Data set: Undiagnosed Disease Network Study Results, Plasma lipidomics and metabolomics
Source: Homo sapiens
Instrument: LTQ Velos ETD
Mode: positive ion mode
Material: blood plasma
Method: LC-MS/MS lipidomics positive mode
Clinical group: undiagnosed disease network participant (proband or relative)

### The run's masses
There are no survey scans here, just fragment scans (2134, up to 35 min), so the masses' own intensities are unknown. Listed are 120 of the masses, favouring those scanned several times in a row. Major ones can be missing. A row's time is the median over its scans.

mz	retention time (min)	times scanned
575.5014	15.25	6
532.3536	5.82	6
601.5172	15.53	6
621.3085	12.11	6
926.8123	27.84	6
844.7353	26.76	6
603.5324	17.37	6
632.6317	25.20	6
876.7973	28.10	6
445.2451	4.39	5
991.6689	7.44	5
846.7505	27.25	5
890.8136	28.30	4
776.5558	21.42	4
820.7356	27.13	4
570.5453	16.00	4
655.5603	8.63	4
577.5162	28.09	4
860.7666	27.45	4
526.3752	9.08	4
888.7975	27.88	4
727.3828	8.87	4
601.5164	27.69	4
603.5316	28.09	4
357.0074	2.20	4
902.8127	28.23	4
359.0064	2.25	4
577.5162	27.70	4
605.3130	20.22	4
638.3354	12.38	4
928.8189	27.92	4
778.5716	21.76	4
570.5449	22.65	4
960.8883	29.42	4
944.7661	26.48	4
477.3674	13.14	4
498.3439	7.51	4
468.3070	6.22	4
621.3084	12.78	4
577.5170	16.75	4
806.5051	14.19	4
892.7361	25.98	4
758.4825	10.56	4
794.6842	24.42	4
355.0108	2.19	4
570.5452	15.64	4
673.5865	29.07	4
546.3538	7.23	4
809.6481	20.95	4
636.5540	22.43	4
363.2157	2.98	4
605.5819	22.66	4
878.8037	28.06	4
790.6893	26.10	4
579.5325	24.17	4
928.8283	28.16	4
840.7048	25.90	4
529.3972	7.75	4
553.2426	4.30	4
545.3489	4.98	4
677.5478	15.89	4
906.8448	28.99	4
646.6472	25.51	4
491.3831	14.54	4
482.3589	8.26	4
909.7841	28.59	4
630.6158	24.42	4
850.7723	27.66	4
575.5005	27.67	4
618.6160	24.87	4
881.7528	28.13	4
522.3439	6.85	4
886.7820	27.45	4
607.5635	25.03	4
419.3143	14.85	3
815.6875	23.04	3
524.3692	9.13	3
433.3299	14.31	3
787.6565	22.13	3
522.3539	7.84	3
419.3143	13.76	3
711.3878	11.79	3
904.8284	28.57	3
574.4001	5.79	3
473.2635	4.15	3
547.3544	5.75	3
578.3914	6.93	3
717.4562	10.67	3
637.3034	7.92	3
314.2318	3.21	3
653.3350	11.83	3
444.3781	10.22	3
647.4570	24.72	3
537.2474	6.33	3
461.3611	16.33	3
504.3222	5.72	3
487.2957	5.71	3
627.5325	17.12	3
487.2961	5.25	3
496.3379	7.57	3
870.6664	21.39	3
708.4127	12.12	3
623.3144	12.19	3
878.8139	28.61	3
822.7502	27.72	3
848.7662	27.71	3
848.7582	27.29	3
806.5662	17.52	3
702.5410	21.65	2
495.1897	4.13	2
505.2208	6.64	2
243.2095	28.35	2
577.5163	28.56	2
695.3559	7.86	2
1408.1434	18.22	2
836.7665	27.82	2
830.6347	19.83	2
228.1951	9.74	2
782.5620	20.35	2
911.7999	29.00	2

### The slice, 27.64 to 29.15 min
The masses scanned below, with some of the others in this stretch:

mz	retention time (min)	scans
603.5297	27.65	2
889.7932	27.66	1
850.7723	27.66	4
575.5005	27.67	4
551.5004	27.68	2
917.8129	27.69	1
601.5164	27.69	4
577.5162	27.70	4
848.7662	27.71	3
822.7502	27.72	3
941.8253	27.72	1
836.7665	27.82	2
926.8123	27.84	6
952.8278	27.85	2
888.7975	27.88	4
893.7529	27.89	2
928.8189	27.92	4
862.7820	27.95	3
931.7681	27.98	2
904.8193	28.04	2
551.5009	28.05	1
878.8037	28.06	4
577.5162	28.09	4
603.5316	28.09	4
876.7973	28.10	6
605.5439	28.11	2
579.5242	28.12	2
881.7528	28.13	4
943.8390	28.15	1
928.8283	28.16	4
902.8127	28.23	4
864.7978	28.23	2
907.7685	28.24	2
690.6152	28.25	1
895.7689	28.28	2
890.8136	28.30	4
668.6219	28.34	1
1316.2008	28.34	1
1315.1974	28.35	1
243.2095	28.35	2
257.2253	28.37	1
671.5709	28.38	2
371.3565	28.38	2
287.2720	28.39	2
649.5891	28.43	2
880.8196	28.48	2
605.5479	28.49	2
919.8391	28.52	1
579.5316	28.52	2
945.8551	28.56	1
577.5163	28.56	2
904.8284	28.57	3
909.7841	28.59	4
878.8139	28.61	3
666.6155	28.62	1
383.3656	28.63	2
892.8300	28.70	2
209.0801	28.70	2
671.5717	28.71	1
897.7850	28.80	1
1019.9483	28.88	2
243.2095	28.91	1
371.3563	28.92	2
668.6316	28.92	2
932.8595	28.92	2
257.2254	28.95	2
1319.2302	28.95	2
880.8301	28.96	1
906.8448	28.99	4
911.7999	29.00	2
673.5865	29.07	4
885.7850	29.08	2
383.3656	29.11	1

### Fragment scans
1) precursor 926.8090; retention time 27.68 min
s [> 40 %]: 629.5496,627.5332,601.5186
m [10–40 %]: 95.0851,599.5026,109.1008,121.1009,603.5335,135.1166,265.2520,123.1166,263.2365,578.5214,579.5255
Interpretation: Tentative composition C59H108NO6+.
Peaks:
  95.0851 = C7H11+
  109.1008 = C8H13+
  121.1009 = C9H13+
  123.1166 = C9H15+
  135.1166 = C10H15+
  263.2365 = C18H31O+
  265.2520 = C18H33O+
  599.5026 = C39H67O4+
  601.5186 = C39H69O4+
  603.5335 = C39H71O4+
  627.5332 = C41H71O4+
  629.5496 = C41H73O4+

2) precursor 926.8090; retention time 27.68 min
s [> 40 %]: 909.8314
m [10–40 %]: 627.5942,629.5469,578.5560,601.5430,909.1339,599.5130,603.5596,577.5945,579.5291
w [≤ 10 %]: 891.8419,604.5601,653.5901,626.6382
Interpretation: Ion formula C59H106NO6+; adduct and structure open. What was isolated is the M+2 isotope of that ion.

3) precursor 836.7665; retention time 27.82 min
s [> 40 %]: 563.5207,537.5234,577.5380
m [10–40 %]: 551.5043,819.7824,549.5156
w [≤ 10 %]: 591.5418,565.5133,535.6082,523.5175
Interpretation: Ion formula C52H102NO6+; adduct and structure open. A better scan would help confirm this.

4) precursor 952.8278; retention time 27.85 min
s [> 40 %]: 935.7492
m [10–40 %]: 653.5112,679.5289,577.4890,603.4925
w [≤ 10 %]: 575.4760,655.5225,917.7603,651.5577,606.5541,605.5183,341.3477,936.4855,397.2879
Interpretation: Tentative composition C61H110NO6+. Much of the strong signal is not assigned to this ion.

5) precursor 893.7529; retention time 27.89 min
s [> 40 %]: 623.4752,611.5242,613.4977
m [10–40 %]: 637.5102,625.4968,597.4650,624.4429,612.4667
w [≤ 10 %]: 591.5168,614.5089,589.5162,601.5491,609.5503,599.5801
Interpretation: Ion formula C56H102NaO6+; adduct and structure open. A better scan would help confirm this.

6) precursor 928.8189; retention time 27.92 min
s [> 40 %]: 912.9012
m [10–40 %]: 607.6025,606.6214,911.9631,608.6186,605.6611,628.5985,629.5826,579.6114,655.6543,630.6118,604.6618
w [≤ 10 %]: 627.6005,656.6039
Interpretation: Ion formula C59H108NO6+; adduct and structure open. What was isolated is the M+2 isotope of that ion.

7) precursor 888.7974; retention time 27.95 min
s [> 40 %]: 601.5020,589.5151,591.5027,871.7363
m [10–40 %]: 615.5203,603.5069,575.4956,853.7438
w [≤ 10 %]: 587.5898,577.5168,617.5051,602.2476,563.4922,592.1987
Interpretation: Ion formula C56H106NO6+; adduct and structure open.

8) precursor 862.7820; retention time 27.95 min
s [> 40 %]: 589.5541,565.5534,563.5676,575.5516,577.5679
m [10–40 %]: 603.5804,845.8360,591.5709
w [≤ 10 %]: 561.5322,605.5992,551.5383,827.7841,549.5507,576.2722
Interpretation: Tentative composition C54H104NO6+.

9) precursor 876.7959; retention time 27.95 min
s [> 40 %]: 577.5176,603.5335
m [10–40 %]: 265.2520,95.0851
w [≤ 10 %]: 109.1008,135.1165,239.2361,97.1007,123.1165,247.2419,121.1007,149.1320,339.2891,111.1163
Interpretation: [M+NH4]+ of TG 52:2, C55H102O6 (rule-based lipid annotation). Only the total of carbons and double bonds is known.
Peaks:
  95.0851 = C7H11+
  97.1007 = C7H13+
  109.1008 = C8H13+
  121.1007 = C9H13+
  123.1165 = C9H15+
  135.1165 = C10H15+
  239.2361 = C16H31O+
  247.2419 = C18H31+
  265.2520 = C18H33O+
  577.5176 = C37H69O4+
  603.5335 = C39H71O4+

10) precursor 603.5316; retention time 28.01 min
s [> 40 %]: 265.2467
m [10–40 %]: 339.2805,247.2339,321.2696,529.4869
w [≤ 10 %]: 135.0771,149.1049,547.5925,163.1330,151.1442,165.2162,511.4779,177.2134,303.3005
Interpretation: Ion formula C39H71O4+; adduct and structure open. A better scan would help confirm this. Much of the strong signal is not assigned to this ion.

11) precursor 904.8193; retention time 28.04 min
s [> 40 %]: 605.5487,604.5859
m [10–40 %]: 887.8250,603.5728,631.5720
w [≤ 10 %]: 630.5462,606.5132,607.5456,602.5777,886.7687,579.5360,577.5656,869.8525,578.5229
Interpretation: Ion formula C57H108NO6+; adduct and structure open. What was isolated is the M+2 isotope of that ion.

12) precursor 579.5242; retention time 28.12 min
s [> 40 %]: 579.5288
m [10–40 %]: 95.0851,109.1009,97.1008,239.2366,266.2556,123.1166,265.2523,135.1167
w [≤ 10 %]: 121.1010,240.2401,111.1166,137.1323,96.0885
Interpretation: By mass alone: 137.1323 C10H17+, 135.1167 C10H15+, 123.1166 C9H15+, 121.1010 C9H13+, 111.1166 C8H15+, 109.1009 C8H13+, 97.1008 C7H13+, 95.0851 C7H11+. Formula: undetermined. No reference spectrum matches.

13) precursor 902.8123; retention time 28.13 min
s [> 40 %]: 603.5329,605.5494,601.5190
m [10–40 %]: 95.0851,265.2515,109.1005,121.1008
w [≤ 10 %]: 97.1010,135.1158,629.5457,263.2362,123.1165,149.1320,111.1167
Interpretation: [M+NH4]+ of TG 54:3, C57H104O6 (rule-based lipid annotation). Sum composition; the individual chains are not resolved.
Peaks:
  95.0851 = C7H11+
  97.1010 = C7H13+
  109.1005 = C8H13+
  111.1167 = C8H15+
  121.1008 = C9H13+
  123.1165 = C9H15+
  135.1158 = C10H15+
  149.1320 = C11H17+
  263.2362 = C18H31O+
  265.2515 = C18H33O+
  601.5190 = C39H69O4+
  603.5329 = C39H71O4+
  605.5494 = C39H73O4+

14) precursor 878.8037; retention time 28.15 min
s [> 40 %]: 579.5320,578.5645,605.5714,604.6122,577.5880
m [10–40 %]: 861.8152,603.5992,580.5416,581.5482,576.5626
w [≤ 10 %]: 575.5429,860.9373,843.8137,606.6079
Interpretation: Tentative composition C55H106NO6+. What was isolated is the M+2 isotope of that ion.

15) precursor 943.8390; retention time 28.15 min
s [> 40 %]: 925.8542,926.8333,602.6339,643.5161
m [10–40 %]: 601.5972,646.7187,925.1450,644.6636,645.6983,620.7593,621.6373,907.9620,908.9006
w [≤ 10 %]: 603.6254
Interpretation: Tentative composition C59H111N2O6+. This ion alone may not settle the call.

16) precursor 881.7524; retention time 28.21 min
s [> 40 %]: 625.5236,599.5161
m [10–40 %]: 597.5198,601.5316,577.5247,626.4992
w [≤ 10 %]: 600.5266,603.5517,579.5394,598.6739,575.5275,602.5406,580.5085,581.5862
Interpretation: This mass peaks at the same time as that of scan 9, and the two masses fit one molecule, C55H102O6, as [M+NH4]+ there and [M+Na]+ here. That would make the ion C55H102NaO6+.

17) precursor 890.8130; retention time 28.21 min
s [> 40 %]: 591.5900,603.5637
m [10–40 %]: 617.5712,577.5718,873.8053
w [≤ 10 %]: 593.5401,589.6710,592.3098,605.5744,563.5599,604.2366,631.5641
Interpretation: Tentative composition C56H108NO6+. A better scan would help confirm this.

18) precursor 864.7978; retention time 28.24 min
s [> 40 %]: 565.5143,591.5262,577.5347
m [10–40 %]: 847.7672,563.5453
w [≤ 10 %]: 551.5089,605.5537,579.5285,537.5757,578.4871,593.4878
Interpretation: Tentative composition C54H106NO6+. A better scan would help confirm this.

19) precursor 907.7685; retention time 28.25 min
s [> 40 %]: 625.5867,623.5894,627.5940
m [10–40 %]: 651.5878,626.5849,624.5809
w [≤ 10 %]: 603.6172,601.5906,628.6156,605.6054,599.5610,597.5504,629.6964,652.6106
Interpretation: Appears at about the same time as scan 13, and together they fit one molecule, C57H104O6, as [M+NH4]+ there and [M+Na]+ here. That would make the ion C57H104NaO6+.
Peaks:
  599.5610 = C37H75O5+
  601.5906 = C41H77O2+
  625.5867 = C41H78NaO2+
  651.5878 = C39H80NaO5+

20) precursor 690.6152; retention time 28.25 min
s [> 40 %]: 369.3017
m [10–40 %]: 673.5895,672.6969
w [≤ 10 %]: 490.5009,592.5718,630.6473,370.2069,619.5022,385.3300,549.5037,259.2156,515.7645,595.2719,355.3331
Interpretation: Tentative composition C47H80NO2+.
Peaks:
  369.3017 = C25H39NO+•
  673.5895 = C47H77O2+ loss of NH3

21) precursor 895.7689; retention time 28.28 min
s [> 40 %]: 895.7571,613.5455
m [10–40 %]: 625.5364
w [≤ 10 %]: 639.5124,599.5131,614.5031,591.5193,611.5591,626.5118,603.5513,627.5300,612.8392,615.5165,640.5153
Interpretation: Ion formula C56H104NaO6+; adduct and structure open. A better scan would help confirm this.

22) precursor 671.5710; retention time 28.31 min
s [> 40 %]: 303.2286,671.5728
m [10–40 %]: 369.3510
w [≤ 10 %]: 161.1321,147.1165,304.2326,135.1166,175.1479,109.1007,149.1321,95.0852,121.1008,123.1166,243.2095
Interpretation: C45H76O2, [M+Na]+: CE 18:2 or an isomer (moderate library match). The chain is known only by its carbons and double bonds.
Peaks:
  121.1008 = C9H13+
  161.1321 = C12H17+
  303.2286 = C18H32NaO2+
  369.3510 = C27H45+
  671.5728 = C45H76NaO2+ precursor

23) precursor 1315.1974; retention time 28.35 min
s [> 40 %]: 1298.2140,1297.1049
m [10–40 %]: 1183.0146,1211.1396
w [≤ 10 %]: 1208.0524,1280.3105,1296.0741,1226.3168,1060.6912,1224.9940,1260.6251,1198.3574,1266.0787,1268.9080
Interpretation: Ion formula C90H156NO4+; adduct and structure open. This ion alone may not settle the call. Much of the strong signal is not assigned to this ion.

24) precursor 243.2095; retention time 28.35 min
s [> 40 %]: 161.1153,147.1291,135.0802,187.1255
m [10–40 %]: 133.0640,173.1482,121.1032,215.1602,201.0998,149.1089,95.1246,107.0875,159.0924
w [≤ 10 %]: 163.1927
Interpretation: Ion formula C18H27+; adduct and structure open. A better scan would help confirm this. Much of the strong signal is not assigned to this ion.

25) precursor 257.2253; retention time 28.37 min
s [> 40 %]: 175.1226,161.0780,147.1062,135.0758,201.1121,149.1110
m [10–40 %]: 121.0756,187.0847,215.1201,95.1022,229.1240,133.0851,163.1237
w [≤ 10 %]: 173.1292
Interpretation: Ion formula C19H29+; adduct and structure open. A better scan would help confirm this. Much of the strong signal is not assigned to this ion.

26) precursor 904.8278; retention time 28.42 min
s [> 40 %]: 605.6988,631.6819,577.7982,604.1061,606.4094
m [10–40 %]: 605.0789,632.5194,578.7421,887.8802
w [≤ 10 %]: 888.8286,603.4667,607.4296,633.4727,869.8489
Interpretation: Ion formula C57H110NO6+; adduct and structure open. A better scan would help confirm this.

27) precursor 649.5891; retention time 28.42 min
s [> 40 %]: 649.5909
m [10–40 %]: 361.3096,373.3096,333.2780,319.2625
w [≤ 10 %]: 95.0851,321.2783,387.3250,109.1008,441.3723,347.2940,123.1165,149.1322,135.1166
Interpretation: Comes out with scan 22, and the two masses fit one molecule, C45H76O2, as [M+Na]+ there and [M+H]+ here. So this ion is probably C45H77O2+.
Peaks:
  95.0851 = C7H11+
  109.1008 = C8H13+
  123.1165 = C9H15+
  135.1166 = C10H15+
  149.1322 = C11H17+
  319.2625 = C21H35O2+
  321.2783 = C21H37O2+
  333.2780 = C22H37O2+
  347.2940 = C23H39O2+
  361.3096 = C24H41O2+
  373.3096 = C25H41O2+
  387.3250 = C26H43O2+
  441.3723 = C30H49O2+
  649.5909 = C45H77O2+ precursor

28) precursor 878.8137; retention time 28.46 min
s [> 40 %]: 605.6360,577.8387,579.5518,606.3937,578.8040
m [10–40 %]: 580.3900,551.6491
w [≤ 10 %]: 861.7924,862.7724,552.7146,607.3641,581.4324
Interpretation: Tentative composition C55H108NO6+. Much of the strong signal is not assigned to this ion.

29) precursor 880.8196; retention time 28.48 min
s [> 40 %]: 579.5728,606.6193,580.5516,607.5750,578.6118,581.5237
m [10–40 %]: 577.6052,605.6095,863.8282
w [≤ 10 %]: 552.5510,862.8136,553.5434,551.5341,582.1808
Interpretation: Tentative composition C55H108NO6+. What was isolated is the M+2 isotope of that ion.

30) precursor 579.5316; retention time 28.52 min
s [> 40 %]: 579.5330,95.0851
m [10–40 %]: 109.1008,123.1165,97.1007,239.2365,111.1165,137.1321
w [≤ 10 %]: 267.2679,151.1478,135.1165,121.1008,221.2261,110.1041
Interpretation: Tentative composition C37H71O4+.
Peaks:
  95.0851 = C7H11+
  97.1007 = C7H13+
  109.1008 = C8H13+
  111.1165 = C8H15+
  121.1008 = C9H13+
  123.1165 = C9H15+
  135.1165 = C10H15+
  137.1321 = C10H17+
  151.1478 = C11H19+
  221.2261 = C16H29+
  239.2365 = C16H31O+
  267.2679 = C18H35O+
  579.5330 = C37H71O4+ precursor

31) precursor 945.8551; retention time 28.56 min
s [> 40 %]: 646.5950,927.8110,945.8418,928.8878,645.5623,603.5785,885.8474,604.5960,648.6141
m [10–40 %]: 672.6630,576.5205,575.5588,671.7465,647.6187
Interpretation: Tentative composition C59H113N2O6+. This ion alone may not settle the call.

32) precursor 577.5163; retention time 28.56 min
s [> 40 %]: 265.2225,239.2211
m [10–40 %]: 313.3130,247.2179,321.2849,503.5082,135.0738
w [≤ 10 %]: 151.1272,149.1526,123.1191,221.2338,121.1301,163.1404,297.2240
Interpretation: Ion formula C37H69O4+; adduct and structure open. A better scan would help confirm this.

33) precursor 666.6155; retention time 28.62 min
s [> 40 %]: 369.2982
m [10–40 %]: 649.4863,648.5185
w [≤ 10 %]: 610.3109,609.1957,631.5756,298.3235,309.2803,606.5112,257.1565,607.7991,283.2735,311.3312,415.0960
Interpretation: Tentative composition C45H80NO2+. A better scan would help confirm this. Much of the strong signal is not assigned to this ion.

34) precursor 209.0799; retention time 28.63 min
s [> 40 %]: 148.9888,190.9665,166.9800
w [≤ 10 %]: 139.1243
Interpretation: Tentative composition C11H13O4+. A better scan would help confirm this. Much of the strong signal is not assigned to this ion.

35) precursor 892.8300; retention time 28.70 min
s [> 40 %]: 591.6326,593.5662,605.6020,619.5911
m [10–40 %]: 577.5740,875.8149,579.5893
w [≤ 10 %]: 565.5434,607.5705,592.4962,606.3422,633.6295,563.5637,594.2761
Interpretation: Tentative composition C56H110NO6+.

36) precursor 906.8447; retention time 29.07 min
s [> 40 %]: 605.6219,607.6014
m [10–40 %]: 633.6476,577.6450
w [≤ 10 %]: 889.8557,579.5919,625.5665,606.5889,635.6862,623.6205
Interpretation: Tentative composition C57H112NO6+.
Peaks:
  605.6219 = C41H81O2+
  607.6014 = C40H79O3+

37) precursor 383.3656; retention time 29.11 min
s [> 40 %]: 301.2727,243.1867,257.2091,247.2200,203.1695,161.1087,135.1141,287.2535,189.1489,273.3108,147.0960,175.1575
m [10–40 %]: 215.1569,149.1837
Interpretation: Ion formula C28H47+; adduct and structure open. A better scan would help confirm this. Much of the strong signal is not assigned to this ion.

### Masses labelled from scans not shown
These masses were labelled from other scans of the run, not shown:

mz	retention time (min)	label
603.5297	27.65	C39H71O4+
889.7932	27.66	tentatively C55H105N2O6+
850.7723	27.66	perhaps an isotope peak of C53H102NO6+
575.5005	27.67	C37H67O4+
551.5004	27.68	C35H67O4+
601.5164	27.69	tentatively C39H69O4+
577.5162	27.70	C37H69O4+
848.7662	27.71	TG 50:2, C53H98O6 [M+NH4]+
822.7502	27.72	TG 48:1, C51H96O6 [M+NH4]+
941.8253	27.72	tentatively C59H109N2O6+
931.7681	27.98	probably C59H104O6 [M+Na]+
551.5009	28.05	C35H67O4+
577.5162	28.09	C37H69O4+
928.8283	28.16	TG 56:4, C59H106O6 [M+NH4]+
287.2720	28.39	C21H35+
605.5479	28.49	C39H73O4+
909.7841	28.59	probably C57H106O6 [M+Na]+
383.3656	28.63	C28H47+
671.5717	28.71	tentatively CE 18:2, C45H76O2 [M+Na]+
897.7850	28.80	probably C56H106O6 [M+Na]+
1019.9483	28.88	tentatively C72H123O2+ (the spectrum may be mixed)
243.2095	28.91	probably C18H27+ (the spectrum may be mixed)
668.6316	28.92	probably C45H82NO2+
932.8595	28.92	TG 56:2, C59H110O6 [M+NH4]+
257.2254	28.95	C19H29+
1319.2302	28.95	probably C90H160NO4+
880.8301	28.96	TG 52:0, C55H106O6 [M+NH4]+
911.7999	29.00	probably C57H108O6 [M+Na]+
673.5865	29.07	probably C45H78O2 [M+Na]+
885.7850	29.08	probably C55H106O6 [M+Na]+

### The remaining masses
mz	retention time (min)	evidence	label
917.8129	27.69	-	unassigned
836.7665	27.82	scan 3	probably C52H102NO6+
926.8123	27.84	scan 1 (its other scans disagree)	tentatively C59H108NO6+
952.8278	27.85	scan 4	tentatively C61H110NO6+ (the spectrum may be mixed)
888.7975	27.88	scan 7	probably C56H106NO6+
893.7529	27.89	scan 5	probably C56H102NaO6+
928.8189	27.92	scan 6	perhaps an isotope peak of C59H108NO6+
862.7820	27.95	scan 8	tentatively C54H104NO6+
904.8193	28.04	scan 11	perhaps an isotope peak of C57H108NO6+
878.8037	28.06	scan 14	perhaps an isotope peak of C55H106NO6+
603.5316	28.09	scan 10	probably C39H71O4+ (the spectrum may be mixed)
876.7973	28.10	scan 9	TG 52:2, C55H102O6 [M+NH4]+
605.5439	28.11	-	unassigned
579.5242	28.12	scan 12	unassigned
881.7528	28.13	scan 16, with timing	probably [M+Na]+ of the molecule that gives 876.7973 (TG 52:2)
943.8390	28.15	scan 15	tentatively C59H111N2O6+
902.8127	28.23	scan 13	TG 54:3, C57H104O6 [M+NH4]+
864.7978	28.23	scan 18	tentatively C54H106NO6+
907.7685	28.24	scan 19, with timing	probably [M+Na]+ of the molecule that gives 902.8127 (TG 54:3)
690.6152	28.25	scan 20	tentatively C47H80NO2+
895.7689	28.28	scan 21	probably C56H104NaO6+
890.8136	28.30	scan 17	tentatively C56H108NO6+
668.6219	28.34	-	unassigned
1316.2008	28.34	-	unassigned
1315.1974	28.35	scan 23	probably C90H156NO4+ (the spectrum may be mixed)
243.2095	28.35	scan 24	probably C18H27+ (the spectrum may be mixed)
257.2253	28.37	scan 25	probably C19H29+ (the spectrum may be mixed)
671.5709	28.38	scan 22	tentatively CE 18:2 or an isomer, C45H76O2 [M+Na]+
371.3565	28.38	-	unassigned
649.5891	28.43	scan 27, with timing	probably [M+H]+ of the molecule that gives 671.5709 (tentatively CE 18:2 or an isomer)
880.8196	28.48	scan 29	perhaps an isotope peak of C55H108NO6+
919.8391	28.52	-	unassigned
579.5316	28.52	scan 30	tentatively C37H71O4+
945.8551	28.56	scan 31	tentatively C59H113N2O6+
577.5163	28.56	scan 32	probably C37H69O4+
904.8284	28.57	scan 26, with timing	probably [M+NH4]+ of the molecule that gives 909.7841 (C57H106O6)
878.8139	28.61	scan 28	tentatively C55H108NO6+ (the spectrum may be mixed)
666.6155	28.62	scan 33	tentatively C45H80NO2+ (the spectrum may be mixed)
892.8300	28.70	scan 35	tentatively C56H110NO6+
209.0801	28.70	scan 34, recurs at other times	tentatively C11H13O4+ (the spectrum may be mixed) (perhaps background, or a peak's tail)
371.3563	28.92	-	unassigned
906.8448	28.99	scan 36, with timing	probably [M+NH4]+ of the molecule that gives 911.7999 (C57H108O6)
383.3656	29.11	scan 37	probably C28H47+ (the spectrum may be mixed)

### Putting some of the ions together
- At 28.10 min, 2 masses probably come from one molecule, TG 52:2 (C55H102O6): 876.7973 [M+NH4]+ and 881.7528 [M+Na]+.
- At 28.23 min, 2 masses probably come from one molecule, TG 54:3 (C57H104O6): 902.8127 [M+NH4]+ and 907.7685 [M+Na]+.
- At 28.38 min, 2 masses probably come from one molecule, tentatively CE 18:2 or an isomer (C45H76O2): 671.5709 [M+Na]+ and 649.5891 [M+H]+.
- At 28.59 min, 2 masses probably come from one molecule, C57H106O6: 909.7841 [M+Na]+ and 904.8284 [M+NH4]+.
- At 29.00 min, 2 masses probably come from one molecule, C57H108O6: 911.7999 [M+Na]+ and 906.8448 [M+NH4]+.